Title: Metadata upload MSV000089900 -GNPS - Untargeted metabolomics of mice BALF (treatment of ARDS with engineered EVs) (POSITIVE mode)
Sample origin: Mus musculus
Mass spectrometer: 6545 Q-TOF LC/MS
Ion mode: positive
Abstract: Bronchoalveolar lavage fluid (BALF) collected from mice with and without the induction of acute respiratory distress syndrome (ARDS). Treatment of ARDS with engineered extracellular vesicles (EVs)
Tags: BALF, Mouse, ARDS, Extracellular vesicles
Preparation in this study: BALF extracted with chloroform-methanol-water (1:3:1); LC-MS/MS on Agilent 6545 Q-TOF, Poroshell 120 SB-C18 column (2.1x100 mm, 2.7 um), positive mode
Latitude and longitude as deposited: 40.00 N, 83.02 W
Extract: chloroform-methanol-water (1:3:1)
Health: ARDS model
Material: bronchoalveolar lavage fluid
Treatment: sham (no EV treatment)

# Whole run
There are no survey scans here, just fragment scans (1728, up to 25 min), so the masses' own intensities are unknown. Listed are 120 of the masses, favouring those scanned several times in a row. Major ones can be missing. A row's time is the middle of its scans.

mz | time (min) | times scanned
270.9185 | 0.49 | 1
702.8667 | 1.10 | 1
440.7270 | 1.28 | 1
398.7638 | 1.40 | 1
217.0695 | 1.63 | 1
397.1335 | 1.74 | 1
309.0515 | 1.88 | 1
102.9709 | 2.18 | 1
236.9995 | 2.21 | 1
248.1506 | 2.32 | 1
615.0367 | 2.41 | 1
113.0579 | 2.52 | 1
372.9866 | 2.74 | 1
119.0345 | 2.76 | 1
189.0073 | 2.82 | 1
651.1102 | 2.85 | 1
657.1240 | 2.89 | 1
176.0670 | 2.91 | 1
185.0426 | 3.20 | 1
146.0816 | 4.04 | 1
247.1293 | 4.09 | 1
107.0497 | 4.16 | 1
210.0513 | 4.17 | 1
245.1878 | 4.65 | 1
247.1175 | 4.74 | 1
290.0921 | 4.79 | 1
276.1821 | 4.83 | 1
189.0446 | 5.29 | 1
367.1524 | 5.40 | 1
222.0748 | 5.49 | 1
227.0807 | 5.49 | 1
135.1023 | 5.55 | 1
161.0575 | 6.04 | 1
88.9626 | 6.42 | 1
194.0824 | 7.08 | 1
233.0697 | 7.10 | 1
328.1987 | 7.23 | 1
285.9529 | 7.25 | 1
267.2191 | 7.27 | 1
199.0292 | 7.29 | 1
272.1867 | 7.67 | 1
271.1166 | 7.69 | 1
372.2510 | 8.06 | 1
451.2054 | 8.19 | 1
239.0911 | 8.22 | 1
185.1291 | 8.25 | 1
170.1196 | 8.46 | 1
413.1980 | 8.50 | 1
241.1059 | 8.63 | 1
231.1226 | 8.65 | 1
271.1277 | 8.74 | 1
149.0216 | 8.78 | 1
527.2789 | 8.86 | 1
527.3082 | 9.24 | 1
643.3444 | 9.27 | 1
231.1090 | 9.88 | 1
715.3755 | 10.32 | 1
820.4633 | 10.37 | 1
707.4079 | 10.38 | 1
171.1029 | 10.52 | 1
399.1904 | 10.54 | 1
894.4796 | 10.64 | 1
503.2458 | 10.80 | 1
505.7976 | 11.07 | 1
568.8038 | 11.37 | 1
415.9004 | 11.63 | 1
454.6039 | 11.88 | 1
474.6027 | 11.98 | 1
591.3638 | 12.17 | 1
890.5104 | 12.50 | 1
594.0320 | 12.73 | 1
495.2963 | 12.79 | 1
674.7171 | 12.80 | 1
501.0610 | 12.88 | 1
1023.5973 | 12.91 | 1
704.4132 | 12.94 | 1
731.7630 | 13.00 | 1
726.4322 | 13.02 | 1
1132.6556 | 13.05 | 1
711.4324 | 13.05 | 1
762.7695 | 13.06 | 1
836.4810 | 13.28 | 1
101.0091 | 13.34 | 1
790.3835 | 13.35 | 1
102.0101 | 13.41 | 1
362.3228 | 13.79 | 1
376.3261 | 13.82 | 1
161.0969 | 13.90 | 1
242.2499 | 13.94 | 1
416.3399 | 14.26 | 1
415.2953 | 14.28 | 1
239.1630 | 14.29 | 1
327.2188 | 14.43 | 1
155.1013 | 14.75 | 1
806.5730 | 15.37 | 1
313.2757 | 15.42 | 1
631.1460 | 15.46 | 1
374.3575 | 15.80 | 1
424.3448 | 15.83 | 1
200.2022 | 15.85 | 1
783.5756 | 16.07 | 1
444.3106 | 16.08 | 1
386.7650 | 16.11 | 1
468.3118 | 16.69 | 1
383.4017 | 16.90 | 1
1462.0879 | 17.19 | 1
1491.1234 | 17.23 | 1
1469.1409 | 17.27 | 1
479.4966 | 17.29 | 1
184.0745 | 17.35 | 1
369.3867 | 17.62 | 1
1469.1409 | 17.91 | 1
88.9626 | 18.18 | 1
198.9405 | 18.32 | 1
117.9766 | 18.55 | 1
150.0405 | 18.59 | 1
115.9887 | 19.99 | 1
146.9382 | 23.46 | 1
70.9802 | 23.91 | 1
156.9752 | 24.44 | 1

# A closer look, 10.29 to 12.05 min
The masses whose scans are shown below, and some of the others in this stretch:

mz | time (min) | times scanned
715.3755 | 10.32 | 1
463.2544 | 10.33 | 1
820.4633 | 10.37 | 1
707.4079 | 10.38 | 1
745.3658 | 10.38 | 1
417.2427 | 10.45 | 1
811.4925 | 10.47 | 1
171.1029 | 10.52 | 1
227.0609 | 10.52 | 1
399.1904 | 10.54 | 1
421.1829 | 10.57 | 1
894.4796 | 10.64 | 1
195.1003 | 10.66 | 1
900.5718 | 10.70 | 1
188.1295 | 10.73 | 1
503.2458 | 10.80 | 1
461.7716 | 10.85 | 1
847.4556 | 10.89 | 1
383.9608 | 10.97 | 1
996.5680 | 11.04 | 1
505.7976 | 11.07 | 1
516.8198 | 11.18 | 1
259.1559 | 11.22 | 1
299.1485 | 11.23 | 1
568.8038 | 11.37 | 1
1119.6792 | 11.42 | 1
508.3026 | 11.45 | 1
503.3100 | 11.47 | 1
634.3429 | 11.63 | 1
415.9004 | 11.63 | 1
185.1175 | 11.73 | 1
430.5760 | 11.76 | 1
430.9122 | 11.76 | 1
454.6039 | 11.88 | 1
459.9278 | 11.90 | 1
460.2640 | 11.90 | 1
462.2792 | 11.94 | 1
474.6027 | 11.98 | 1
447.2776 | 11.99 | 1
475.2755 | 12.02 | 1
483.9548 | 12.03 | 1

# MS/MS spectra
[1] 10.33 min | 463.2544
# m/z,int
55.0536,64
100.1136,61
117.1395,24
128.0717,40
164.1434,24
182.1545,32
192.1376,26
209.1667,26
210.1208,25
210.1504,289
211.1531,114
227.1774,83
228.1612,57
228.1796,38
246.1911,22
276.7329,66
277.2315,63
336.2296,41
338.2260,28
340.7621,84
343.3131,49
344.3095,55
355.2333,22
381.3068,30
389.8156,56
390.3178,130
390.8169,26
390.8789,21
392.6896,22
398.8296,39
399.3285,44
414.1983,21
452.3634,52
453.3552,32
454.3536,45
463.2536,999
The ion is C20H40NaO10+. Another ion of the same compound would help confirm this.

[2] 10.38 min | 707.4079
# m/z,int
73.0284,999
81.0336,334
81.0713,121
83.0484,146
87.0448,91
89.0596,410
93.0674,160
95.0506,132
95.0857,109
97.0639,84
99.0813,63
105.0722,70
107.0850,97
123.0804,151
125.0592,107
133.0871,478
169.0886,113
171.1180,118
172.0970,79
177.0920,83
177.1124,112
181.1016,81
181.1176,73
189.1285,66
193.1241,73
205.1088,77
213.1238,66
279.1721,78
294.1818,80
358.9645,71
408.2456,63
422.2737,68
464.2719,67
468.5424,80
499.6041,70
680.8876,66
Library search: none. Formula: undetermined.

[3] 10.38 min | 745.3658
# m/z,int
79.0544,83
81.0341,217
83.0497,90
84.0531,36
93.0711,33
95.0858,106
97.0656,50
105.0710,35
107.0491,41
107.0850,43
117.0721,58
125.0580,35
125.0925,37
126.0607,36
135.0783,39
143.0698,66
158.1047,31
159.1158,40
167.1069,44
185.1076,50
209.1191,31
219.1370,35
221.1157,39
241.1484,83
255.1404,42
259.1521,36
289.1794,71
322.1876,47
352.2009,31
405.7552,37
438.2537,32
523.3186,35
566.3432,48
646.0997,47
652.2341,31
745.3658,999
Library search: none. Formula: undetermined.

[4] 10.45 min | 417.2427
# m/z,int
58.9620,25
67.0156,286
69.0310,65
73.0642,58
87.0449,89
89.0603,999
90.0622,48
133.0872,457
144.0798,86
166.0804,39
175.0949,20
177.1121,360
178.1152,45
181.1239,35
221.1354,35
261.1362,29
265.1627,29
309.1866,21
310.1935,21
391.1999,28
Reads as magnesium adduct ion (MgC13H37N4O9+). Confidence 0.59.

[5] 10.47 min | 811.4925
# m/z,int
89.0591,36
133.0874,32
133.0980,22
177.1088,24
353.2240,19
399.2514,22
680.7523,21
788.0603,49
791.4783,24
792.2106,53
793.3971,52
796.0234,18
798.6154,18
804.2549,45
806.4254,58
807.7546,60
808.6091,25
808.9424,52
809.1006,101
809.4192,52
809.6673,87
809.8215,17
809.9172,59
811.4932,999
Tentative composition C36H75O19+. Another ion of the same compound would help confirm this.

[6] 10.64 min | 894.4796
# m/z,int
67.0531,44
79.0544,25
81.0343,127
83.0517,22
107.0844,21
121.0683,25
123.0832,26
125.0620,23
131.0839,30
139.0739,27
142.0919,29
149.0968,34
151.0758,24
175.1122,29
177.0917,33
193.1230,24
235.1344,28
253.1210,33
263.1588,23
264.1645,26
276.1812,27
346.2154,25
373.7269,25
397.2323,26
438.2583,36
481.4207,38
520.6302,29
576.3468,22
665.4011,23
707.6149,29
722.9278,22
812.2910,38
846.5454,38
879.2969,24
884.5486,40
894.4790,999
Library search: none. Formula: undetermined.

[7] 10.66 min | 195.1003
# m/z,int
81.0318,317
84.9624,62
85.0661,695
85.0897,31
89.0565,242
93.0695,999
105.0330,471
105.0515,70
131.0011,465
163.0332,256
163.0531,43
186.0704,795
Tentative composition C9H16NaO3+.

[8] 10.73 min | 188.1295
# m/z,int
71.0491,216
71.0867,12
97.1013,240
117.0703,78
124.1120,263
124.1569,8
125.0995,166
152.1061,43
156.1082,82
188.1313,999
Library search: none. Candidate ion formulas, none certain: C9H18NO3+, score 0.66. Top candidate: [M+H]+ of C9H17NO3. If C9H18NO3+: fragment formulas: 124.1120 C8H14N+, 117.0703 C9H9+, 97.1013 C7H13+, 71.0491 C4H7O+. Precursor loses CH2O2 + H2O to 124.1120.

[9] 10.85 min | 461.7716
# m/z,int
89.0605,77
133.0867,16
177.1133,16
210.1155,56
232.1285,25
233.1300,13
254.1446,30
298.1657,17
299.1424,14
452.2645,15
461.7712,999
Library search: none. Formula: undetermined.

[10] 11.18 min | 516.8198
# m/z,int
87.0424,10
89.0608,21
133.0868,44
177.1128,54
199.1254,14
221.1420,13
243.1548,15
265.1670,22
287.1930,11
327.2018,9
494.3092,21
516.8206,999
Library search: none. Formula: undetermined.

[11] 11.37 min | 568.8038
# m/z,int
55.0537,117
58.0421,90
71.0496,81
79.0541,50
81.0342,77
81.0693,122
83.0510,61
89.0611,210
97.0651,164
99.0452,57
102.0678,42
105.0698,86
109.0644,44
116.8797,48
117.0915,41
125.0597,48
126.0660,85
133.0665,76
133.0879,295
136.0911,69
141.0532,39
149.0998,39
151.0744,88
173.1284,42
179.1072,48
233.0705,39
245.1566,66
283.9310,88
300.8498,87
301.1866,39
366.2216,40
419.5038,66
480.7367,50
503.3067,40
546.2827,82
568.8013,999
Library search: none. Formula: undetermined.

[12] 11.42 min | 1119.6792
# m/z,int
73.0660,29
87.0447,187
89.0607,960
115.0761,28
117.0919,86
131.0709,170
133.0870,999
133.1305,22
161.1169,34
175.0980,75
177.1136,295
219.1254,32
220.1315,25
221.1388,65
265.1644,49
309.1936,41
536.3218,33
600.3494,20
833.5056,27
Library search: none. Formula: undetermined.

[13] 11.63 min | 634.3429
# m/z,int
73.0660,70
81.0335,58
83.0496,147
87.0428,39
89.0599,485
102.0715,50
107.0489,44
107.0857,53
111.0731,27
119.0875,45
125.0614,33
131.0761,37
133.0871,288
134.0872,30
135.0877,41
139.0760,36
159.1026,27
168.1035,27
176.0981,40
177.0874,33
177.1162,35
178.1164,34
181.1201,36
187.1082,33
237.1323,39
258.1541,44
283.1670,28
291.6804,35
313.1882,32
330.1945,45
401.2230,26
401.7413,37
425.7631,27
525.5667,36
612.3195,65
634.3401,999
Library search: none. Formula: undetermined.

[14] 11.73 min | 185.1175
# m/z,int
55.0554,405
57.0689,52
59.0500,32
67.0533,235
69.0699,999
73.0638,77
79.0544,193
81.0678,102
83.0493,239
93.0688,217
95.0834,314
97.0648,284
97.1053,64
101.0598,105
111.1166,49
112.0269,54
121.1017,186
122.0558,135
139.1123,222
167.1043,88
The ion is C10H17O3+. Confidence 1.00.
Peak assignments: m/z 55.0554 C4H7+ | m/z 69.0699 C5H9+ | m/z 79.0544 C6H7+ | m/z 83.0493 C5H7O+ | m/z 97.0648 C6H9O+ (C4H8O2 lost) | m/z 101.0598 C5H9O2+ (C5H8O lost) | m/z 111.1166 C8H15+ (C2H2O3 lost) | m/z 121.1017 C9H13+ (CH2O2 + H2O lost) | m/z 139.1123 C9H15O+ (CH2O2 lost)
Ranked candidates: Sebacic acid, O=C(O)CCCCCCCCC(=O)O as [M+H-H2O]+ 0.13 | 3-pentyloxane-2,6-dione, CCCCCC1CCC(=O)OC1=O as [M+H]+ 0.03 | other 0.84

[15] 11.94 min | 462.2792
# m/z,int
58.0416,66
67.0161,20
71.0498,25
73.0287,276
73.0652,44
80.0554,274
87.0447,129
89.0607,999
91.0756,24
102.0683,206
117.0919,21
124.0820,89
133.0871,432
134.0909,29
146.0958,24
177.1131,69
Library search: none. Formula: undetermined.

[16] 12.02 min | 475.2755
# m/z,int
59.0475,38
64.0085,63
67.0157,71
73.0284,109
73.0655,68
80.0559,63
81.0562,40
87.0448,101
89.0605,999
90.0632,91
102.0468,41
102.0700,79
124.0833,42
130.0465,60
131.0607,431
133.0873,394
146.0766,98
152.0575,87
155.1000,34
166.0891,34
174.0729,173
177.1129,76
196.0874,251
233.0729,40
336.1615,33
Likely formula C20H42O12 ([M+H]+, ion C20H43O12+).

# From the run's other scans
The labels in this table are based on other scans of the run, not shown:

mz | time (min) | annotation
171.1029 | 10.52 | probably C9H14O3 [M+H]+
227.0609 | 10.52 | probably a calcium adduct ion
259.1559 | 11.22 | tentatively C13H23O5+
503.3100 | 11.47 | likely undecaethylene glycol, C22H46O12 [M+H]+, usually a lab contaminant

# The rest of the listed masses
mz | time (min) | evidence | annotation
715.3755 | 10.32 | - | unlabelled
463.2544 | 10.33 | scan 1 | probably C20H40NaO10+
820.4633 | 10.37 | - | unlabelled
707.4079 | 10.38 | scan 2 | unlabelled
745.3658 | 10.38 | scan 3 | unlabelled
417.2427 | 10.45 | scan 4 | probably a magnesium adduct ion
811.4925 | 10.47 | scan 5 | tentatively C36H75O19+
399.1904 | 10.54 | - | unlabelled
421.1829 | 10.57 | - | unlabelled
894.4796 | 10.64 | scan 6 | unlabelled
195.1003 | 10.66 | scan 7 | tentatively C9H16NaO3+
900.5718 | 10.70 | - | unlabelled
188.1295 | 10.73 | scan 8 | unlabelled
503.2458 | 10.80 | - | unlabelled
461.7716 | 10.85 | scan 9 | unlabelled
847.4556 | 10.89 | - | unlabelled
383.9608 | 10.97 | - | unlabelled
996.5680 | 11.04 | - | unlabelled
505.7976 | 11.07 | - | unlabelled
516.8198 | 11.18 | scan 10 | unlabelled
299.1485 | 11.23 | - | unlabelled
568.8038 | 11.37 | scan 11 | unlabelled
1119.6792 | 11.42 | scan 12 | unlabelled
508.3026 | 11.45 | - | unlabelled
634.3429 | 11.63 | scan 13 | unlabelled
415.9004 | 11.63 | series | likely an ethoxylated polymer, one of a series with steps of C2H4O
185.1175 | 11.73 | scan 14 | C10H17O3+
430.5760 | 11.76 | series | likely an ethoxylated polymer, one of a series with steps of C2H4O
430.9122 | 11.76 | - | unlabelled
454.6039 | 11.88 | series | likely an ethoxylated polymer, one of a series with steps of C2H4O
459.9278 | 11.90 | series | likely an ethoxylated polymer, one of a series with steps of C2H4O
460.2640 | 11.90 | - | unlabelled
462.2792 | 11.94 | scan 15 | unlabelled
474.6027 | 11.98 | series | likely an ethoxylated polymer, one of a series with steps of C2H4O
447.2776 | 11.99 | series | likely an ethoxylated polymer, one of a series with steps of C2H4O
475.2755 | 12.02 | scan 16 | probably C20H42O12 [M+H]+
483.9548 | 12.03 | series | likely an ethoxylated polymer, one of a series with steps of C2H4O